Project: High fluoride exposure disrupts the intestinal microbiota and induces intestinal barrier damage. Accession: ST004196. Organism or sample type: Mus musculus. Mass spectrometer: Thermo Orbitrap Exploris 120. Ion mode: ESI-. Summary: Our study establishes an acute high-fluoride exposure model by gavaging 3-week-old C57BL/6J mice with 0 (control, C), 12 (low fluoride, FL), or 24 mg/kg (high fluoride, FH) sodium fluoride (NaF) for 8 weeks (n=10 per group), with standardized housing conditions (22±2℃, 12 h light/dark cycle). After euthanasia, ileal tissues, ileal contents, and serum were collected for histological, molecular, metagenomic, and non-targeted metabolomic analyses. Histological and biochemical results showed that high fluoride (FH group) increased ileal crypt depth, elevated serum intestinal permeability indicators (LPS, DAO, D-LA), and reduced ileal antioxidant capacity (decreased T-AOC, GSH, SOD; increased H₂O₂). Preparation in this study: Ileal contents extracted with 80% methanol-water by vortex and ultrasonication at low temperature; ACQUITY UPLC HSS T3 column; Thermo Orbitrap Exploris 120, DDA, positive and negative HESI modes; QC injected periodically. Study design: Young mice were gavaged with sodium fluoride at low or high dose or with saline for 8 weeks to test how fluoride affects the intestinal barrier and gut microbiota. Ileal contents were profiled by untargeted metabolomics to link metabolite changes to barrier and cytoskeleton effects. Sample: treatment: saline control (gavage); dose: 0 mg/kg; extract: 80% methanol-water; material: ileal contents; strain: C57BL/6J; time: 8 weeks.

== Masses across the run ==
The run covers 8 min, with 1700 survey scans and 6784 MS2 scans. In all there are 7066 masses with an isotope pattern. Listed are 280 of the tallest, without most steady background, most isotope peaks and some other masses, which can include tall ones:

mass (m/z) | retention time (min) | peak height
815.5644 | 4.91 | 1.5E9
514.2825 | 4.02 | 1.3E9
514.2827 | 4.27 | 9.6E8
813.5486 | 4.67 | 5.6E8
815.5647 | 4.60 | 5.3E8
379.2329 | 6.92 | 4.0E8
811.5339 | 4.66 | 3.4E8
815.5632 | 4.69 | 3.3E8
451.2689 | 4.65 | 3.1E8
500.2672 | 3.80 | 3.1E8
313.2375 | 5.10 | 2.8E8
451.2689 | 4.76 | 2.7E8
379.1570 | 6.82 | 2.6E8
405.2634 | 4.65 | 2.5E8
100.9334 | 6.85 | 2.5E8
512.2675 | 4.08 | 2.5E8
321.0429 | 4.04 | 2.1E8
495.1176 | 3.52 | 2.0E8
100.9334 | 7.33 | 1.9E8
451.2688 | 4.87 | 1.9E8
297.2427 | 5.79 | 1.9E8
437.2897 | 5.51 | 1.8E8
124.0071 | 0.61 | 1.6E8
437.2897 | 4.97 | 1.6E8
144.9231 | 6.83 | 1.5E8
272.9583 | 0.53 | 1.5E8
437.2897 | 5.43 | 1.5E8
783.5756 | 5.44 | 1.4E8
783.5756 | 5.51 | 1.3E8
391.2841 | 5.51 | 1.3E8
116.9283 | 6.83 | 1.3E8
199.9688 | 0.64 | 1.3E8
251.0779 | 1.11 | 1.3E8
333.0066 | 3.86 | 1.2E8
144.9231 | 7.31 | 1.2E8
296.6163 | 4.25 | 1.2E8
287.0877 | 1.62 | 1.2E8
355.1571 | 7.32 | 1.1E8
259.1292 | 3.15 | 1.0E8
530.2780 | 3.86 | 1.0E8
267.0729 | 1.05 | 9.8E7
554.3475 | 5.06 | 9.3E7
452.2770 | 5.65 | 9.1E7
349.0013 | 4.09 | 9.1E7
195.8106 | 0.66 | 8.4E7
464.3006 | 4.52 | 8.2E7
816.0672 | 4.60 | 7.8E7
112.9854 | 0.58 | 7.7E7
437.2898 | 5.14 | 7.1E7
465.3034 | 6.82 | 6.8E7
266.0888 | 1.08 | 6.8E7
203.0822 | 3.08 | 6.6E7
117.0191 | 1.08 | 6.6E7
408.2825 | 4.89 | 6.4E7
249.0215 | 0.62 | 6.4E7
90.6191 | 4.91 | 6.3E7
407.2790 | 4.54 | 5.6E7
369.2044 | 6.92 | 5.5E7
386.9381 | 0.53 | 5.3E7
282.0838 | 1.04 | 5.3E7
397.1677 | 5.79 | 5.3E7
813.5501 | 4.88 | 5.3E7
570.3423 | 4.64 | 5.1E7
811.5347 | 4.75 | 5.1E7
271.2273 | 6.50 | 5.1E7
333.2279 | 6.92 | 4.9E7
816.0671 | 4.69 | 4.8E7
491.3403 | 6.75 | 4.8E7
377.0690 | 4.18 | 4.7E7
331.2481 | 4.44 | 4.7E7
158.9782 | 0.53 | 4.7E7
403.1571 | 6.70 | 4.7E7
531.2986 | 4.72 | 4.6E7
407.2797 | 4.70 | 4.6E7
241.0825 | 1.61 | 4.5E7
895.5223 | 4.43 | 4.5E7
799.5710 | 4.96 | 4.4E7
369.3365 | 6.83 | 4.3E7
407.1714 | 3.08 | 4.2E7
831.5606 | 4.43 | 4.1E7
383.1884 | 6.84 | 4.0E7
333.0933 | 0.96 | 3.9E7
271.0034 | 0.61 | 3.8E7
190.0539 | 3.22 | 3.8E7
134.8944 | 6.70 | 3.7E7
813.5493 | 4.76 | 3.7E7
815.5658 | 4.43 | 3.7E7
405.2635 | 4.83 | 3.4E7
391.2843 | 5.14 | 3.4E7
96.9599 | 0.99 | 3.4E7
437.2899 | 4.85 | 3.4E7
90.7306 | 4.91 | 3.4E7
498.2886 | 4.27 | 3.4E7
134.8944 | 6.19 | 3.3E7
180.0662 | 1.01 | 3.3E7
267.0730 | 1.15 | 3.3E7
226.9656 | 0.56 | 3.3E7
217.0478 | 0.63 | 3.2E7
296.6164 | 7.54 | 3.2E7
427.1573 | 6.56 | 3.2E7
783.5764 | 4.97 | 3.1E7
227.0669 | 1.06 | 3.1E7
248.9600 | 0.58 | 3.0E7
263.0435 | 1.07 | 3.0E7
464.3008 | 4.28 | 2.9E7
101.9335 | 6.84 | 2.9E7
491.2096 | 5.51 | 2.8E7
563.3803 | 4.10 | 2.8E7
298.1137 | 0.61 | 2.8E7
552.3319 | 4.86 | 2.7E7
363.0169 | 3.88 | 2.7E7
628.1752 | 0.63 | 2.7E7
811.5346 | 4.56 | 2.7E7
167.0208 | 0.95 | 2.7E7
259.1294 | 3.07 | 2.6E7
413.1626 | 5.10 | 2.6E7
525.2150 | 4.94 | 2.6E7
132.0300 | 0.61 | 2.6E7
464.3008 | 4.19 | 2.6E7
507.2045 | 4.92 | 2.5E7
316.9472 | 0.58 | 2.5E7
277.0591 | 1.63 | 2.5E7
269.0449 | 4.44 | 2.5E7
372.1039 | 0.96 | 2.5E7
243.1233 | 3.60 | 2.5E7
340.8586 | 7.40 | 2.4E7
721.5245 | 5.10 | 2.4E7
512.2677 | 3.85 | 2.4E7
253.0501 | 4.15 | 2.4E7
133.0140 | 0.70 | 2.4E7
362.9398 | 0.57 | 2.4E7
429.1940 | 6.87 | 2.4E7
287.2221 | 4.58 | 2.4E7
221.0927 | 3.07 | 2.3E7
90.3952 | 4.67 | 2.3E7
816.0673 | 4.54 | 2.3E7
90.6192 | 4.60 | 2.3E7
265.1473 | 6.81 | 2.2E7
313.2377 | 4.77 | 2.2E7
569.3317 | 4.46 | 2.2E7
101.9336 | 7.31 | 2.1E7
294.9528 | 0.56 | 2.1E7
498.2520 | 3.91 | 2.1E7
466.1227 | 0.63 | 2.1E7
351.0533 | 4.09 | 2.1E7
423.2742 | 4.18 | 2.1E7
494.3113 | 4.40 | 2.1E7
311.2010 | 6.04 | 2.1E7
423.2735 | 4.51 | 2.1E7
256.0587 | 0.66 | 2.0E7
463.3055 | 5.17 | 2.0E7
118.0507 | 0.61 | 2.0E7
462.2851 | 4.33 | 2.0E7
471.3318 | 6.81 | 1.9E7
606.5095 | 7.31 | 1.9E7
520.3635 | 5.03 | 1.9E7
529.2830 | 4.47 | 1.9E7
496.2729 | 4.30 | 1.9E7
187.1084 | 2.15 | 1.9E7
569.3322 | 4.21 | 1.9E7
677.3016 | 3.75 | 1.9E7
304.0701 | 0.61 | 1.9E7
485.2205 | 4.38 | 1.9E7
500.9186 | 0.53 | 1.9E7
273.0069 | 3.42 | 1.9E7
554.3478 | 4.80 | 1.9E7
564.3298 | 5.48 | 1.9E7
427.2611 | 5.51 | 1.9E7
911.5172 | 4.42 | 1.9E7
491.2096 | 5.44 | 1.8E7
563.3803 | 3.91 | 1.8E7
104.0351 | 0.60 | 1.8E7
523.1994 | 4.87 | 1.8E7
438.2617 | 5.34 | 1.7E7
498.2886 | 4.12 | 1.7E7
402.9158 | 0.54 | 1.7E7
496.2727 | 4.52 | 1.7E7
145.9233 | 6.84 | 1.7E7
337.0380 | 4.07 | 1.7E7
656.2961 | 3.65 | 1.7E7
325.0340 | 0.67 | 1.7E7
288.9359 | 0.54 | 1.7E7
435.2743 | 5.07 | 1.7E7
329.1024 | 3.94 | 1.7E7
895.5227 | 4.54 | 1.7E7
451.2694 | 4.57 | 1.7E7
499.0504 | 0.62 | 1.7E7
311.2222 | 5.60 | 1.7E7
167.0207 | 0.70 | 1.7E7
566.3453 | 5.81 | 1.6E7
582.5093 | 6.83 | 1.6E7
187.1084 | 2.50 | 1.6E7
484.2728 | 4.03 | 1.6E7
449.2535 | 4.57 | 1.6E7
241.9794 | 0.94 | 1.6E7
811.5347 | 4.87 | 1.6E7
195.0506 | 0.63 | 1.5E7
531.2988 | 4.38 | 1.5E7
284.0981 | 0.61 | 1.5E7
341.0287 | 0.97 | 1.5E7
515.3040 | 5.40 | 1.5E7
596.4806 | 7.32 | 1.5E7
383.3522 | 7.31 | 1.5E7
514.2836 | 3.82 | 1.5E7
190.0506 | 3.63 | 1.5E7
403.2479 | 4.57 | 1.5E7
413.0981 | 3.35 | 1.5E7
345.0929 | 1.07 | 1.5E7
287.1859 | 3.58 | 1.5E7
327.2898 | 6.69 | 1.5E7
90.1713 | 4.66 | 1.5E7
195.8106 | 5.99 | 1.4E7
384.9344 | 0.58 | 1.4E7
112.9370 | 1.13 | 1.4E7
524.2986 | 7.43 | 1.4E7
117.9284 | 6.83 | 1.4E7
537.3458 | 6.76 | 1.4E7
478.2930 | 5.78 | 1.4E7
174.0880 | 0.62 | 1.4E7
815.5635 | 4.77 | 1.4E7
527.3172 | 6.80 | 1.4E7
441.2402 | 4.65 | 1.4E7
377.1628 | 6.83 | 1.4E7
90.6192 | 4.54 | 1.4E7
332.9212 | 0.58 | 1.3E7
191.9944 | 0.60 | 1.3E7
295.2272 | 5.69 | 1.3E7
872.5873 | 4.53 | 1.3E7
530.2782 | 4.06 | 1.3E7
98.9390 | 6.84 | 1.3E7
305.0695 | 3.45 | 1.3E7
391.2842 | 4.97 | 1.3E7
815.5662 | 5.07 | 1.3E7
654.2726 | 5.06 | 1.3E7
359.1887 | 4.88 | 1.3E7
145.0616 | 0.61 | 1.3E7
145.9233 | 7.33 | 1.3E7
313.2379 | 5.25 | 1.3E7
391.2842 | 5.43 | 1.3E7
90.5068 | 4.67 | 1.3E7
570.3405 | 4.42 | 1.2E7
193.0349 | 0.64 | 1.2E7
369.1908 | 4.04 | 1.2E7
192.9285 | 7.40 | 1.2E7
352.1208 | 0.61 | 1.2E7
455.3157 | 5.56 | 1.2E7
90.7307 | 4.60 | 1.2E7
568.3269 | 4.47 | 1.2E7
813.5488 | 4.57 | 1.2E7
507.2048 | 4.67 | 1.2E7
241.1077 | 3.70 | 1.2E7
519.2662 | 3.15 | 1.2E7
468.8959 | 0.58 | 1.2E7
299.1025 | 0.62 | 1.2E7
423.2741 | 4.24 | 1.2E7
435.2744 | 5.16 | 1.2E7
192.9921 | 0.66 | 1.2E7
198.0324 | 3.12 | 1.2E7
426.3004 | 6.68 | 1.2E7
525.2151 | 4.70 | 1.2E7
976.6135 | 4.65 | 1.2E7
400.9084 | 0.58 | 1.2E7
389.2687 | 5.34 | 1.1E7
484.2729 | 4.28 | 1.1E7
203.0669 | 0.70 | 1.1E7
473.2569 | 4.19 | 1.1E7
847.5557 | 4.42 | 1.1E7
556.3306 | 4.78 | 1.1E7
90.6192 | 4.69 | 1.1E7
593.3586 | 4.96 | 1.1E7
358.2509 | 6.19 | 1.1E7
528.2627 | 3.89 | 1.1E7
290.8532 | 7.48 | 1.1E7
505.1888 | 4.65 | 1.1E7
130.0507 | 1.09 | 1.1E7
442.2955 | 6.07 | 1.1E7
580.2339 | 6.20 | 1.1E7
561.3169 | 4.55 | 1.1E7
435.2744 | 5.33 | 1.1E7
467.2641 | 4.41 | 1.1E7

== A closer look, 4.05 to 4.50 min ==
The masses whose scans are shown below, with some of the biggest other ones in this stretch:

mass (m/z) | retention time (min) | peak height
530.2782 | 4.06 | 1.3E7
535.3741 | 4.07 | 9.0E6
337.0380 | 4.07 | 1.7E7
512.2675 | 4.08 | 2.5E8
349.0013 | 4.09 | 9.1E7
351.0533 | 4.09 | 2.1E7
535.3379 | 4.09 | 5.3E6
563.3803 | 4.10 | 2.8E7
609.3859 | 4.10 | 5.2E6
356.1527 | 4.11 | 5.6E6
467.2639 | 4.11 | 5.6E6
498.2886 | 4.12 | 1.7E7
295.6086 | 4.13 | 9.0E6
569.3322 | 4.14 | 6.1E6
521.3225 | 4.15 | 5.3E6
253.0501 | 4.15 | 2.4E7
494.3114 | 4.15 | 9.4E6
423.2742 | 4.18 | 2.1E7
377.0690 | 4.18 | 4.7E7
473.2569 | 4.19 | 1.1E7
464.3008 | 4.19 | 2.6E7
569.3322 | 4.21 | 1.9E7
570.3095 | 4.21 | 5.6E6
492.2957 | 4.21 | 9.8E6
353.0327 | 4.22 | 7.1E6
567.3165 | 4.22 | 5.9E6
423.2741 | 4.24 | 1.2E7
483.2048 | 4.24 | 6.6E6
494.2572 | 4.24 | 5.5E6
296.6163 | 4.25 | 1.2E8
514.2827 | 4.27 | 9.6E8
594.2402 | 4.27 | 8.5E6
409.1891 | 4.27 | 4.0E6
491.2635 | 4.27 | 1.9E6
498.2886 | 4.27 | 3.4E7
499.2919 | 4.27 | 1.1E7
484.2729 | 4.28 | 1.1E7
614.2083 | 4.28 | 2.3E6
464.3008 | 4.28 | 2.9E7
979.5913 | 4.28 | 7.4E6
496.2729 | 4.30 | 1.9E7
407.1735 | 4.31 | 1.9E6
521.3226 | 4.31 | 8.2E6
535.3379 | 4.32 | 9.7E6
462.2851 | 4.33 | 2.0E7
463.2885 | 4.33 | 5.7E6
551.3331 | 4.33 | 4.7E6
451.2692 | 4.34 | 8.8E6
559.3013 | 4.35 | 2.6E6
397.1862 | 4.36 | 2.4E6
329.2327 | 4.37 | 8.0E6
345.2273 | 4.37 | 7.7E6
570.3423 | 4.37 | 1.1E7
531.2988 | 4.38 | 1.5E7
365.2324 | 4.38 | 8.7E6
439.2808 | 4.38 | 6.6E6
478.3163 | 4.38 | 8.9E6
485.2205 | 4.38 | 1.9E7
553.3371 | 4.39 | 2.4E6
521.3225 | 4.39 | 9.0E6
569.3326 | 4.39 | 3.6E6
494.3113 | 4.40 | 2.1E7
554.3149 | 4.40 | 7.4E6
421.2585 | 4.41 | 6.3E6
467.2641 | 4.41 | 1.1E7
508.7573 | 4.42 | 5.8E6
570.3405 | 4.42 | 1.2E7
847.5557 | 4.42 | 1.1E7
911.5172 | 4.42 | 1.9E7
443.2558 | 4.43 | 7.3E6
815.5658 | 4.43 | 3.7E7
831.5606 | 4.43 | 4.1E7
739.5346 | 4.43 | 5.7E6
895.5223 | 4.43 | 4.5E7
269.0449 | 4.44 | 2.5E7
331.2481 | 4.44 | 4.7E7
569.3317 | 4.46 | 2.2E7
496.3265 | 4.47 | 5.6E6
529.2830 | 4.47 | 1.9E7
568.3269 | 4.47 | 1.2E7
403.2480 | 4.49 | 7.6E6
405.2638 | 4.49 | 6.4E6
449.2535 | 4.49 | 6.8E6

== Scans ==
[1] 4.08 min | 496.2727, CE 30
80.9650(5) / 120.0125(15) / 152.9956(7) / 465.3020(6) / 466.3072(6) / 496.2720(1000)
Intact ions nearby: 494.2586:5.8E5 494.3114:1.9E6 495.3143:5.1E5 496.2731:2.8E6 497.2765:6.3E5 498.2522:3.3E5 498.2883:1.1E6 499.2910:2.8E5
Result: Tentative composition C26H42NO6S-. Another ion of the same compound would help confirm this. Confidence 0.84.
Peaks: 80.9650 HO3S-; 120.0125 C3H6NO2S-; 496.2720 C26H42NO6S- precursor

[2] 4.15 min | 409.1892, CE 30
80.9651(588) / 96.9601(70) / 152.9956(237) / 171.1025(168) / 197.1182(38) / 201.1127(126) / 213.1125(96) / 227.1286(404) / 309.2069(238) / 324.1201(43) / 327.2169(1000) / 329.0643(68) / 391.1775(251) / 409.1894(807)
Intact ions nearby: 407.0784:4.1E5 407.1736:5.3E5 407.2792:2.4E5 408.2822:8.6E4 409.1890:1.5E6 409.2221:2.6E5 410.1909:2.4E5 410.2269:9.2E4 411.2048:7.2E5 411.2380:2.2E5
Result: Ion C18H33O8S-, likely [M-H]- of C18H34O8S; structure open. Confidence 0.98. Likely class: Fatty Acyls.
Ranked candidates for C18H34O8S [M-H]-: CCCCCC(O)C(CC(=O)C(O)CCCCCCCC(=O)O)S(=O)(=O)O (in silico), p=13%; CCCCCC1OC1CC(O)C(CCCCCCCC(=O)OO)S(=O)(=O)O, p=4%; none of these, p=83%
Peaks: 80.9651 HO3S-; 96.9601 HO4S-; 171.1025 C9H15O3-; 201.1127 C10H17O4-; 213.1125 C11H17O4-; 227.1286 C12H19O4-; 309.2069 C18H29O4-; 327.2169 C18H31O5-; 409.1894 C18H33O8S- precursor

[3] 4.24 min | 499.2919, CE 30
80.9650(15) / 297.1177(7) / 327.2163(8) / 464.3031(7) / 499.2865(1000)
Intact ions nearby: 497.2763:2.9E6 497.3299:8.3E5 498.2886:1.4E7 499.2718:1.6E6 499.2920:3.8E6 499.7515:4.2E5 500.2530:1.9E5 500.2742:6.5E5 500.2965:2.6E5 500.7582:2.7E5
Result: Composition C26H44NO6S-; not identified further. What was isolated is the M+1 isotope of that ion. Confidence 0.94.

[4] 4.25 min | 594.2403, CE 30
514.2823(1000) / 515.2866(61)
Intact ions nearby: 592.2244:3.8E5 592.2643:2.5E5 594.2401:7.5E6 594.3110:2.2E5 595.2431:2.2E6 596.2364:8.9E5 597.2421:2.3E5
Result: Ion C26H44NO10S2-, likely [M-H]- of C26H45NO10S2; structure open. Confidence 0.89. Likely class: Steroids and steroid derivatives.
Ranked candidates for C26H45NO10S2 [M-H]-: CC(CCC(=O)NCCS(=O)(=O)O)C1CCC2C3C(OS(=O)(=O)O)CC4CC(O)CCC4(C)C3CC(O)C12C, p=12%; CC(CCC(=O)NCCS(=O)(=O)O)C1CCC2C3C(OS(=O)(=O)O)C(O)C4CC(O)CCC4(C)C3CCC12C, p=10%; 3-Sulfocholyltaurine, CC(CCC(=O)NCCS(=O)(=O)O)C1CCC2C3C(O)CC4CC(OS(=O)(=O)O)CCC4(C)C3CC(O)C12C, p=10%; none of these, p=68%
Peaks: 514.2823 C26H44NO7S-

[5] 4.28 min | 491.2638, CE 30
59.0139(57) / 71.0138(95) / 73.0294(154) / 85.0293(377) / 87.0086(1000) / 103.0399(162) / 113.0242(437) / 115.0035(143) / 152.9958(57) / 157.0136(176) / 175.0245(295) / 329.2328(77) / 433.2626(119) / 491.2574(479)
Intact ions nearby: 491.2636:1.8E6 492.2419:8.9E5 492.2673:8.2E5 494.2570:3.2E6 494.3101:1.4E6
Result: Level 4: C27H40O8 | [M-H]-.
Peaks: 59.0139 C2H3O2-; 71.0138 C3H3O2-; 73.0294 C3H5O2-; 85.0293 C4H5O2-; 87.0086 C3H3O3-; 103.0399 C4H7O3-; 113.0242 C5H5O3-; 115.0035 C4H3O4-; 157.0136 C6H5O5-; 175.0245 C6H7O6-; 329.2328 C18H33O5-

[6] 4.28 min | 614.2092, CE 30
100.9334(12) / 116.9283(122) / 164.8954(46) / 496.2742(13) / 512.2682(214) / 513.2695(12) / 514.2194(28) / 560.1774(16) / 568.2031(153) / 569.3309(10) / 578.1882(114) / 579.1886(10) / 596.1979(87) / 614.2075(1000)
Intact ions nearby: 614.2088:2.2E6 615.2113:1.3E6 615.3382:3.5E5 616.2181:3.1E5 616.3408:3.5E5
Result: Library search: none. No confident formula. Precursor loses H2O to 596.1979, 2 H2O to 578.1882, CH2O2 to 568.2031.

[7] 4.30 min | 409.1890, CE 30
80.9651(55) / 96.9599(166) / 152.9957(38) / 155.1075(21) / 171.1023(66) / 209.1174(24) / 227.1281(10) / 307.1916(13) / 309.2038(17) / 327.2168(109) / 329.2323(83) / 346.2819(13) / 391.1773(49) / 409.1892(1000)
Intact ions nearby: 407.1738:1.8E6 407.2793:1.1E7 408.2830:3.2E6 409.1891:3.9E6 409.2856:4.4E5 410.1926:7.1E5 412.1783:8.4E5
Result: Ion C18H33O8S-, likely [M-H]- of C18H34O8S; structure open. Confidence 0.99. Likely class: Fatty Acyls.
Peaks: 80.9651 HO3S-; 96.9599 HO4S-; 155.1075 C9H15O2-; 171.1023 C9H15O3-; 209.1174 C12H17O3-; 227.1281 C12H19O4-; 307.1916 C18H27O4-; 327.2168 C18H31O5-; 329.2323 C18H33O5-; 409.1892 C18H33O8S- precursor

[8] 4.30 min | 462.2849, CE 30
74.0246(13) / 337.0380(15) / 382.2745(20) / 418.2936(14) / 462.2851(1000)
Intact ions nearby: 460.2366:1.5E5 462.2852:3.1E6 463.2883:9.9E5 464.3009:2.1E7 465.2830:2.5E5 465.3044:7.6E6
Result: Ion C26H40NO6-, likely [M-H]- of C26H41NO6; structure open. Confidence 0.99. Likely class: Steroids and steroid derivatives.
Ranked candidates for C26H41NO6 [M-H]-: CC(CCC(=O)NCC(=O)O)C1CCC2C3C(O)CC4CC(=O)CCC4(C)C3CC(O)C12C (in silico), p=11%; none of these, p=89%
Peaks: 74.0246 C2H4NO2-; 382.2745 C25H36NO2-; 462.2851 C26H40NO6- precursor

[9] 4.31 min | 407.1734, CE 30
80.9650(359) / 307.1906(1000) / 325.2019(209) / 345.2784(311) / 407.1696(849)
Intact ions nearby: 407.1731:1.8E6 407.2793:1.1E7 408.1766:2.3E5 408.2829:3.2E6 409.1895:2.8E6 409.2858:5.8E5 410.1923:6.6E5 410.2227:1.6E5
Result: Tentative composition C18H31O8S-. A better scan would help confirm this. Confidence 0.90. The spectrum may be mixed.
Peaks: 80.9650 HO3S-; 307.1906 C18H27O4-; 325.2019 C18H29O5-; 407.1696 C18H31O8S- precursor

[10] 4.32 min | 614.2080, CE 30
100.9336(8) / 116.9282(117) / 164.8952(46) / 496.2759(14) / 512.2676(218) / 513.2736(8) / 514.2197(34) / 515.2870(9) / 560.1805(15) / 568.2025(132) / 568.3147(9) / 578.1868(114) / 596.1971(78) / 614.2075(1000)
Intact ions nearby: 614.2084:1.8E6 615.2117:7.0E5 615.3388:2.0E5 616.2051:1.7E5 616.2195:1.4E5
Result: Tentative composition C26H41NNaO10S2-. Another ion of the same compound would help confirm this.

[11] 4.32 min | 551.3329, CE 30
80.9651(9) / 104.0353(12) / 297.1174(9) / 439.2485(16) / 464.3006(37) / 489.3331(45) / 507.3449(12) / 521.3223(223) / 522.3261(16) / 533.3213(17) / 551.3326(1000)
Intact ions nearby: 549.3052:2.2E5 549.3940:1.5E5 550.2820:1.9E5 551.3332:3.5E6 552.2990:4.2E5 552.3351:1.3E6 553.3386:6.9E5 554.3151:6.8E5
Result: Ion C29H47N2O8-, likely [M-H]- of C29H48N2O8; structure open. Confidence 0.95. Likely class: Steroids and steroid derivatives.
Peaks: 104.0353 C3H6NO3-; 439.2485 C27H35O5-; 464.3006 C26H42NO6-; 489.3331 C28H45N2O5-; 521.3223 C28H45N2O7-; 533.3213 C29H45N2O7-; 551.3326 C29H47N2O8- precursor

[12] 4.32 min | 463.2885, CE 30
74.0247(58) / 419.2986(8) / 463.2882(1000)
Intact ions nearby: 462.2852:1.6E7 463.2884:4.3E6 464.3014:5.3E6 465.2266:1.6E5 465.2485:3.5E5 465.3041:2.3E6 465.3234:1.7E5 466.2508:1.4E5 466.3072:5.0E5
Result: Ion C26H40NO6-, likely [M-H]- of C26H41NO6; structure open. Confidence 0.81. Likely class: Steroids and steroid derivatives. What was isolated is the M+1 isotope of that ion.

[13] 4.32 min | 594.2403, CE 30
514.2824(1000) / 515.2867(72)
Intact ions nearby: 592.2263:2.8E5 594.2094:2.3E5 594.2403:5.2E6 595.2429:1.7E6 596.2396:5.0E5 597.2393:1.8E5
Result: Ion C26H44NO10S2-, likely [M-H]- of C26H45NO10S2; structure open. Confidence 0.89. Likely class: Steroids and steroid derivatives.
Ranked candidates for C26H45NO10S2 [M-H]-: CC(CCC(=O)NCCS(=O)(=O)O)C1CCC2C3C(OS(=O)(=O)O)CC4CC(O)CCC4(C)C3CC(O)C12C, p=12%; CC(CCC(=O)NCCS(=O)(=O)O)C1CCC2C3C(OS(=O)(=O)O)C(O)C4CC(O)CCC4(C)C3CCC12C, p=10%; 3-Sulfocholyltaurine, CC(CCC(=O)NCCS(=O)(=O)O)C1CCC2C3C(O)CC4CC(OS(=O)(=O)O)CCC4(C)C3CC(O)C12C, p=10%; none of these, p=68%
Peaks: 514.2824 C26H44NO7S-

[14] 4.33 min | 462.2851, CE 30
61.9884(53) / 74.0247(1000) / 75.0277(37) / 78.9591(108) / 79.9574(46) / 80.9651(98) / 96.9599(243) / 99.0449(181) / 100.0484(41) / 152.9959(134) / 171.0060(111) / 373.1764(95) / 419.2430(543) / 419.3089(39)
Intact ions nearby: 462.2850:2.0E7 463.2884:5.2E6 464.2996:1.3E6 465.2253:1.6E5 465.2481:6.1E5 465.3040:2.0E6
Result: Tentative composition C26H40NO6-. Confidence 0.51.
Peaks: 74.0247 C2H4NO2-; 99.0449 C5H7O2-; 419.2430 C24H35O6-

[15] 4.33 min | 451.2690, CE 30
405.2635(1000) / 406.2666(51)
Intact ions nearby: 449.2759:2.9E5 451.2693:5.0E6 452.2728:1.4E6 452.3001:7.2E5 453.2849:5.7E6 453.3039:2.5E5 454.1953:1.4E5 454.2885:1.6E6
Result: Composition C25H39O7-; not identified further. Confidence 1.00. Likely class: Steroids and steroid derivatives.
Peaks: 405.2635 C24H37O5-

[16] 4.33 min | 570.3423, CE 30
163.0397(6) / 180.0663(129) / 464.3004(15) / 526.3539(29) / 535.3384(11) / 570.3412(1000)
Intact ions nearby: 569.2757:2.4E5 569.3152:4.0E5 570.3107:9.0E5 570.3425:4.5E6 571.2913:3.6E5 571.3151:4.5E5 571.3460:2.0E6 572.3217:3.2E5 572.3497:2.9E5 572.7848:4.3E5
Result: Likely Tyr-CA, CC(CCC(=O)NC(Cc1ccc(O)cc1)C(=O)O)C1CCC2C3C(O)CC4CC(O)CCC4(C)C3CC(O)C12C or a close isomer (C33H49NO7, [M-H]-). Confidence 0.88. Likely class: Steroids and steroid derivatives.
Ranked candidates for C33H49NO7 [M-H]-: Tyr-CA, CC(CCC(=O)NC(Cc1ccc(O)cc1)C(=O)O)C1CCC2C3C(O)CC4CC(O)CCC4(C)C3CC(O)C12C, p=10%; Tyr-aMCA, CC(CCC(=O)NC(Cc1ccc(O)cc1)C(=O)O)C1CCC2C3C(O)C(O)C4CC(O)CCC4(C)C3CCC12C (in silico), p=5%; CC(CCC(=O)NC(Cc1ccc(O)cc1)C(=O)O)C1C(O)CC2C3C(O)CC4CC(O)CCC4(C)C3CCC21C (in silico), p=3%; none of these, p=82%
Peaks: 163.0397 C9H7O3-; 180.0663 C9H10NO3-; 464.3004 C26H42NO6-; 526.3539 C32H48NO5-; 570.3412 C33H48NO7- precursor

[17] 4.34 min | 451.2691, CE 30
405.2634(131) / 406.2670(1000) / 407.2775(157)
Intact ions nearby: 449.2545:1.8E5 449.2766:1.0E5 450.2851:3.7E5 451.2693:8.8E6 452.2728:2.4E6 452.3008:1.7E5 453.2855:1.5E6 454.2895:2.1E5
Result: Composition C25H39O7-; not identified further. A better scan would help confirm this. Much of the strong signal is not assigned to this ion.

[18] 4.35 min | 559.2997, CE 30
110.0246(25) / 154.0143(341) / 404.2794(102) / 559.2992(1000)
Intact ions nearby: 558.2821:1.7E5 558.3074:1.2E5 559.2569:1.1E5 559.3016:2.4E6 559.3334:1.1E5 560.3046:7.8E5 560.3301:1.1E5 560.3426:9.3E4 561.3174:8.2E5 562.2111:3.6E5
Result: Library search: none. No confident formula.

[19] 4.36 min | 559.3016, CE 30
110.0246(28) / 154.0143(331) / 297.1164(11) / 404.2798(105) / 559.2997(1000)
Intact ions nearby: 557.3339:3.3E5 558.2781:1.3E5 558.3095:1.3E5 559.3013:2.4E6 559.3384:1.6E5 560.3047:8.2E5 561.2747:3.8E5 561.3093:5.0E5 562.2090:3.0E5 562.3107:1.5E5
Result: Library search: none. Tentative formulas, best first: C30H43N2O8-, score 0.82. Top candidate: [M-H]- of C30H44N2O8. Under C30H43N2O8-: fragments: 404.2798 C24H38NO4-, 154.0143 C6H4NO4-, 110.0246 C5H4NO2-.

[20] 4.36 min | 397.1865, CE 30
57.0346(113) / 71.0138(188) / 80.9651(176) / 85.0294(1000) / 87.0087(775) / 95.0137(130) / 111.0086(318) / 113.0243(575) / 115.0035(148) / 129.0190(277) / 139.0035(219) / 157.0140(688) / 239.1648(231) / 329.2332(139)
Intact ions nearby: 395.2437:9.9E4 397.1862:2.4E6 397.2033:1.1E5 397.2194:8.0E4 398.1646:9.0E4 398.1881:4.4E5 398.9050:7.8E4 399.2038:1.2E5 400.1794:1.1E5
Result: Composition C20H29O8-; not identified further. Confidence 1.00.
Peaks: 57.0346 C3H5O-; 71.0138 C3H3O2-; 85.0294 C4H5O2-; 87.0087 C3H3O3-; 95.0137 C5H3O2-; 111.0086 C5H3O3-; 113.0243 C5H5O3-; 115.0035 C4H3O4-; 129.0190 C5H5O4-; 157.0140 C6H5O5-; 239.1648 C14H23O3-

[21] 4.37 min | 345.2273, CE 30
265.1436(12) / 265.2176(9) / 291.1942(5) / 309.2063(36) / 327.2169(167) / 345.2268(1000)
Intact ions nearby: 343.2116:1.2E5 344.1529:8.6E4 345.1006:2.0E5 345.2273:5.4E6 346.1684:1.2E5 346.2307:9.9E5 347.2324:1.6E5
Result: Ion C18H33O6-, likely [M-H]- of C18H34O6; structure open. Confidence 0.99. Likely class: Fatty Acyls.
Ranked candidates for C18H34O6 [M-H]-: Phloionic acid, O=C(O)CCCCCCCC(O)C(O)CCCCCCCC(=O)O, p=23%; O=C(O)CCCCCCCCC(O)C(O)CCCCCCC(=O)O (in silico), p=5%; 13-(2,3-dihydroxycyclopentyl)-6,7-dihydroxytridecanoic acid, O=C(O)CCCCC(O)C(O)CCCCCCC1CCC(O)C1O, p=4%; O=C(O)CCCCCCCCCC(O)C(O)CCCCCC(=O)O (in silico), p=3%; none of these, p=65%
Peaks: 265.1436 C15H21O4-; 265.2176 C17H29O2-; 309.2063 C18H29O4-; 327.2169 C18H31O5-; 345.2268 C18H33O6- precursor

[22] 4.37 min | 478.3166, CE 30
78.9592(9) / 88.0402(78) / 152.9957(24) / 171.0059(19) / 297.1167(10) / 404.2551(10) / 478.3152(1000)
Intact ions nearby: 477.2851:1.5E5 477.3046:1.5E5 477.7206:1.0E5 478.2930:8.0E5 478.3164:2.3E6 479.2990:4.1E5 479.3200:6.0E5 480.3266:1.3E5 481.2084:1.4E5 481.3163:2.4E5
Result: Ion C27H44NO6-, likely [M-H]- of C27H45NO6; structure open. Confidence 0.96. Likely class: Steroids and steroid derivatives.
Ranked candidates for C27H45NO6 [M-H]-: Cholylsarcosine, CC(CCC(=O)N(C)CC(=O)O)C1CCC2C3C(O)CC4CC(O)CCC4(C)C3CC(O)C12C, p=10%; Ala-CA, CC(NC(=O)CCC(C)C1CCC2C3C(O)CC4CC(O)CCC4(C)C3CC(O)C12C)C(=O)O, p=9%; none of these, p=81%
Peaks: 88.0402 C3H6NO2-; 404.2551 C24H36O5-•; 478.3152 C27H44NO6- precursor

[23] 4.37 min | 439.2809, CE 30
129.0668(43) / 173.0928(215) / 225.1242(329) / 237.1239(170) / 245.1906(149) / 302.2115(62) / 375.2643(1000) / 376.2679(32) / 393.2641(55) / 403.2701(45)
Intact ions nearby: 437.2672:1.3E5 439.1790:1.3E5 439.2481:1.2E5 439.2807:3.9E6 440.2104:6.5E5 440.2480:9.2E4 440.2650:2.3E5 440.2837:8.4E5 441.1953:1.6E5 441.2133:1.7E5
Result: Formula only (level 4): ion C23H39N2O6-; adduct uncertain.
Peaks: 129.0668 C5H9N2O2-; 173.0928 C7H13N2O3-; 225.1242 C11H17N2O3-; 237.1239 C12H17N2O3-; 245.1906 C17H25O-; 302.2115 C19H28NO2-; 375.2643 C22H35N2O3-

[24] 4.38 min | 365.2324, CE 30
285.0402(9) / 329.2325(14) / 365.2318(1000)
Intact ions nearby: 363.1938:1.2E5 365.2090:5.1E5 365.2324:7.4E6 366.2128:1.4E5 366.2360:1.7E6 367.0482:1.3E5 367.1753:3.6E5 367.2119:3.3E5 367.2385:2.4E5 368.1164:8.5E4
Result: Composition C21H33O5-; not identified further. A better scan would help confirm this.

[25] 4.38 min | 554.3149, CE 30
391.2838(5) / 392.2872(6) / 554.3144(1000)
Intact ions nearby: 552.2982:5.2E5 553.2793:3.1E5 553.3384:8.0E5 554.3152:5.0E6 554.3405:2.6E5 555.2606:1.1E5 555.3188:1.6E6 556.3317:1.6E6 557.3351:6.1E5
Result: Tentative composition C29H48NO7S-. A better scan would help confirm this.

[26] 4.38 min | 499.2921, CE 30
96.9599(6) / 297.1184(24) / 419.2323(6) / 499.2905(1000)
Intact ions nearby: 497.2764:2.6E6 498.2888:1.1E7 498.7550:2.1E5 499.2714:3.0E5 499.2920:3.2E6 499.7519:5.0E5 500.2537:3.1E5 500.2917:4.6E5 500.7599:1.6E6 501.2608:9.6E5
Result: Tentative composition C26H44NO6S-. What was isolated is the M+1 isotope of that ion.

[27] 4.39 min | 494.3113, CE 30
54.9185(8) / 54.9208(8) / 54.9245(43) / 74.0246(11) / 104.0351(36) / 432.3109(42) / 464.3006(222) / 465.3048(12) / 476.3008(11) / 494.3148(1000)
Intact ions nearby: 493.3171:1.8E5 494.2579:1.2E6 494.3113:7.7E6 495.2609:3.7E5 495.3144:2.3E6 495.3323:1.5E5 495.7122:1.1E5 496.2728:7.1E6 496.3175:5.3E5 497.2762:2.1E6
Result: Level 3: C27H45NO7 | [M-H]- | Ser-CA or isomer | CC(CCC(=O)NC(CO)C(=O)O)C1CCC2C3C(O)CC4CC(O)CCC4(C)C3CC(O)C12C. (Steroids and steroid derivatives).
Peaks: 74.0246 C2H4NO2-; 104.0351 C3H6NO3-; 432.3109 C26H42NO4-; 464.3006 C26H42NO6-; 476.3008 C27H42NO6-; 494.3148 C27H44NO7- precursor

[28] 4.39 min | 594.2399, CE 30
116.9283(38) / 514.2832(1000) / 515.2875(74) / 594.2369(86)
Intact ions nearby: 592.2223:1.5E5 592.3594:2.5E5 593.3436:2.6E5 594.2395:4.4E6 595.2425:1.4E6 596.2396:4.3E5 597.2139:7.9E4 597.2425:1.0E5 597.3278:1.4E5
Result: Tentative composition C26H44NO10S2-. Confidence 0.81.
Peaks: 514.2832 C26H44NO7S-; 594.2369 C26H44NO10S2- precursor

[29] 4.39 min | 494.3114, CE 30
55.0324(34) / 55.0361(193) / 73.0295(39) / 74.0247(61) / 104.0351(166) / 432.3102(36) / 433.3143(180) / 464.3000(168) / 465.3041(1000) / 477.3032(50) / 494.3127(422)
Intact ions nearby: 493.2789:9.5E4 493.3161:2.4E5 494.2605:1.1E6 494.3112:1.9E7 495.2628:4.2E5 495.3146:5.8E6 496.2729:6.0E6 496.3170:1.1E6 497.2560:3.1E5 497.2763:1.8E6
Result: Tentative composition C27H44NO7-. Much of the strong signal is not assigned to this ion.

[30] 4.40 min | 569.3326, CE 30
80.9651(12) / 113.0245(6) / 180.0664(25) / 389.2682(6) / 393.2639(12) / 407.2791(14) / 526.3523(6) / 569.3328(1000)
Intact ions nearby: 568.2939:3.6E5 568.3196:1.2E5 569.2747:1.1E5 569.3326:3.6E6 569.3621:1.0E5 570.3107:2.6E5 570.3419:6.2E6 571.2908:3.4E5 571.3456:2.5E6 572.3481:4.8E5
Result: Tentative composition C30H49O10-. A better scan would help confirm this.

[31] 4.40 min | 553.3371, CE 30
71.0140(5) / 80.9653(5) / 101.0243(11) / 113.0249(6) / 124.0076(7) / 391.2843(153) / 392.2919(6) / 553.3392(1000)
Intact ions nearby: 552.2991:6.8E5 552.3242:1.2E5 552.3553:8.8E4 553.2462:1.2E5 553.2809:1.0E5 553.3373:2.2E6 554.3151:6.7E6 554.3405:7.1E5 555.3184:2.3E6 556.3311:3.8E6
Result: Ion C30H49O9-, likely [M-H]- of C30H50O9; structure open. Confidence 0.99.
Ranked candidates for C30H50O9 [M-H]-: CC(CCC(=O)O)C1CCC2C3CC(OC4OC(CO)C(O)C(O)C4O)C4CC(O)CCC4(C)C3CCC12C, p=19%; CC(CCC(=O)O)C1CCC2C3CCC4CC(OC5OC(CO)C(O)C(O)C5O)CCC4(C)C3CC(O)C12C, p=12%; chenodeoxycholic acid-3-O-glucoside, CC(CCC(=O)O)C1CCC2C3C(O)CC4CC(OC5OC(CO)C(O)C(O)C5O)CCC4(C)C3CCC12C, p=4%; none of these, p=65%
Peaks: 101.0243 C4H5O3-; 391.2843 C24H39O4-; 553.3392 C30H49O9- precursor

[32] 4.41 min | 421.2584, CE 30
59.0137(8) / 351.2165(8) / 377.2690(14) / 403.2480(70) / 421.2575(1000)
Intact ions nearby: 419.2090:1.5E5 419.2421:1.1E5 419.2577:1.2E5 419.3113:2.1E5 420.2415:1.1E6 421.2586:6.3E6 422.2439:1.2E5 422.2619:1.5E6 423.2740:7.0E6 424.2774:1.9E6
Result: Ion C24H37O6-, likely [M-H]- of C24H38O6; structure open. Confidence 0.96. Likely class: Steroids and steroid derivatives.
Peaks: 59.0137 C2H3O2-; 351.2165 C20H31O5-; 377.2690 C23H37O4-; 403.2480 C24H35O5-; 421.2575 C24H37O6- precursor

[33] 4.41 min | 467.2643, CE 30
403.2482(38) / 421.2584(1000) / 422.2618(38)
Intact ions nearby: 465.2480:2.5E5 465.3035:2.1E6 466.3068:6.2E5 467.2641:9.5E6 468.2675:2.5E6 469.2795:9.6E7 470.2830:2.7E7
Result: Elutes with scan 32, and together they fit one molecule, C24H38O6, as [M-H]- there and [M+HCOO]- here. That would make the ion C25H39O8-.
Peaks: 421.2584 C24H37O6-

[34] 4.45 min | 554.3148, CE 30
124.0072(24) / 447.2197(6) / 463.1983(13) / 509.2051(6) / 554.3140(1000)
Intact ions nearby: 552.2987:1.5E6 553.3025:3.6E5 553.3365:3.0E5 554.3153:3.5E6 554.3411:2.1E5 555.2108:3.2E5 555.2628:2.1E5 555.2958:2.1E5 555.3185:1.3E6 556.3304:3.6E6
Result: Ion C29H48NO7S-, likely [M-H]- of C29H49NO7S; structure open.

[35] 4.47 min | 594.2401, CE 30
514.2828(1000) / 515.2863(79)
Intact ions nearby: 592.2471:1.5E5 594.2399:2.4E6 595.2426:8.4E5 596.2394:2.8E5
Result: Ion C26H44NO10S2-, likely [M-H]- of C26H45NO10S2; structure open. Confidence 0.89. Likely class: Steroids and steroid derivatives.
Ranked candidates for C26H45NO10S2 [M-H]-: CC(CCC(=O)NCCS(=O)(=O)O)C1CCC2C3C(OS(=O)(=O)O)CC4CC(O)CCC4(C)C3CC(O)C12C, p=12%; CC(CCC(=O)NCCS(=O)(=O)O)C1CCC2C3C(OS(=O)(=O)O)C(O)C4CC(O)CCC4(C)C3CCC12C, p=10%; 3-Sulfocholyltaurine, CC(CCC(=O)NCCS(=O)(=O)O)C1CCC2C3C(O)CC4CC(OS(=O)(=O)O)CCC4(C)C3CC(O)C12C, p=10%; none of these, p=68%
Peaks: 514.2828 C26H44NO7S-

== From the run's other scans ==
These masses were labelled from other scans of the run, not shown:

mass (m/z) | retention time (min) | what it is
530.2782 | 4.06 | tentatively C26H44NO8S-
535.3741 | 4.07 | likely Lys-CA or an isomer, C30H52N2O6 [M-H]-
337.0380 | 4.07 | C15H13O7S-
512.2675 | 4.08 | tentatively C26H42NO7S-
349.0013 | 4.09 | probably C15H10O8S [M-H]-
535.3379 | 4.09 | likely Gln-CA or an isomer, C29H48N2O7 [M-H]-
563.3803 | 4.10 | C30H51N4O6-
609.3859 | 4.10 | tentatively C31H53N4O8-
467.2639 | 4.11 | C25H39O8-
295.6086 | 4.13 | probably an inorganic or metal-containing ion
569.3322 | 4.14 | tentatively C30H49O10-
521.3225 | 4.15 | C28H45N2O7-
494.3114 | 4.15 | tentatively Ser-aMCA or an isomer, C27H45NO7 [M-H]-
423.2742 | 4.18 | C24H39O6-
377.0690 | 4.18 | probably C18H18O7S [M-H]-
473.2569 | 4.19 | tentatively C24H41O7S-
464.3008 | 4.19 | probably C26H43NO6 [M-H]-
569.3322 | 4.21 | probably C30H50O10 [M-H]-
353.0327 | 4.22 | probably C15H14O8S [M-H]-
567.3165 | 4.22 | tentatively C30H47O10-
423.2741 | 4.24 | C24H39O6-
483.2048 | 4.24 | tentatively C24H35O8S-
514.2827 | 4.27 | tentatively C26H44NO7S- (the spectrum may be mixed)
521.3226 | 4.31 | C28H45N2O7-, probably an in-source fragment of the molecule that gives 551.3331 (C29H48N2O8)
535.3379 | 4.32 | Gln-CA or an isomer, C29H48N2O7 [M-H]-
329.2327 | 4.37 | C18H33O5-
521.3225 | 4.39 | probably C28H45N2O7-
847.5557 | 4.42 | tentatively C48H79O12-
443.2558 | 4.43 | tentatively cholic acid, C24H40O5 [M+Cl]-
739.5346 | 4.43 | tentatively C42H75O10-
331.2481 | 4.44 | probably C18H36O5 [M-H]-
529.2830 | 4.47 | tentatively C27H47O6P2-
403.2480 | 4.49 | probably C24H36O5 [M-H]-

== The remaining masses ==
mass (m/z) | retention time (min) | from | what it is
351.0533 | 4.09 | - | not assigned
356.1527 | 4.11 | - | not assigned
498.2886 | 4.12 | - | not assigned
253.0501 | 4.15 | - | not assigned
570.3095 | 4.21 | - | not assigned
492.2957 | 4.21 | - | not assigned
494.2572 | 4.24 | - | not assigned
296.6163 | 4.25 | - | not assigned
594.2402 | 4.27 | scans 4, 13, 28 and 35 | probably C26H45NO10S2 [M-H]-
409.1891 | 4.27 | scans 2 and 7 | probably C18H34O8S [M-H]-
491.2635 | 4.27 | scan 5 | probably C27H40O8 [M-H]-
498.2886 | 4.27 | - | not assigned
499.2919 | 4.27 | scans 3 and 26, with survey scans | probably an isotope peak of 498.2886
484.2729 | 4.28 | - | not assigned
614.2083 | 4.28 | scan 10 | tentatively C26H41NNaO10S2-
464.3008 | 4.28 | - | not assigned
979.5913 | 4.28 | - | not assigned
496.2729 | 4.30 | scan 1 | tentatively C26H42NO6S-
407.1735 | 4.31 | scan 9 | tentatively C18H31O8S- (the spectrum may be mixed)
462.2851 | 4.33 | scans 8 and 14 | probably C26H41NO6 [M-H]-
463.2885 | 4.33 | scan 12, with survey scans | probably an isotope peak of 462.2851
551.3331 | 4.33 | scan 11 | probably C29H48N2O8 [M-H]-
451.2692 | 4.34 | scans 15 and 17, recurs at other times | C25H39O7- (perhaps background, or a peak's tail)
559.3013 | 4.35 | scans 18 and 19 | not assigned
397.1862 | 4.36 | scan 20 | C20H29O8-
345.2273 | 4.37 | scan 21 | probably C18H34O6 [M-H]-
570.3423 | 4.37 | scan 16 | likely Tyr-CA or an isomer, C33H49NO7 [M-H]-
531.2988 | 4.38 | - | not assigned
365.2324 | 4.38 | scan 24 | probably C21H33O5-
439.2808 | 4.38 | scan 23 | C23H39N2O6-
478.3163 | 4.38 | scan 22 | probably C27H45NO6 [M-H]-
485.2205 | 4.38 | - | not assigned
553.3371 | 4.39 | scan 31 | probably C30H50O9 [M-H]-
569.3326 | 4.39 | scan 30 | tentatively C30H49O10-
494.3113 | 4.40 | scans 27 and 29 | tentatively Ser-CA or an isomer, C27H45NO7 [M-H]-
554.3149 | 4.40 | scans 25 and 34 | probably C29H49NO7S [M-H]-
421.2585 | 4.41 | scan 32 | probably C24H38O6 [M-H]-
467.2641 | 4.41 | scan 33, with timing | probably [M+HCOO]- of the molecule that gives 421.2585 (C24H38O6)
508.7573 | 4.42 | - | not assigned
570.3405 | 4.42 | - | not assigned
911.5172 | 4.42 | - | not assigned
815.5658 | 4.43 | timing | probably [2M-H]- of the molecule that gives 443.2558 (tentatively cholic acid)
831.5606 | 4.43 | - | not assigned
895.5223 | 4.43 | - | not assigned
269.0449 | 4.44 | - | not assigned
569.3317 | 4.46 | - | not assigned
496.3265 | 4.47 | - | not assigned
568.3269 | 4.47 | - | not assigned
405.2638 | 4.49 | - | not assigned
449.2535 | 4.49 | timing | probably [M+HCOO]- of the molecule that gives 403.2480 (C24H36O5)

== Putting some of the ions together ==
- At 4.33 min, 2 masses probably come from one molecule, C29H48N2O8: 551.3331 [M-H]- and 521.3226 fragment.
- At 4.41 min, 2 masses probably come from one molecule, C24H38O6: 421.2585 [M-H]- and 467.2641 [M+HCOO]-.
- At 4.43 min, 2 masses probably come from one molecule, tentatively cholic acid (C24H40O5): 443.2558 [M+Cl]- and 815.5658 [2M-H]-.
- At 4.49 min, 2 masses probably come from one molecule, C24H36O5: 403.2480 [M-H]- and 449.2535 [M+HCOO]-.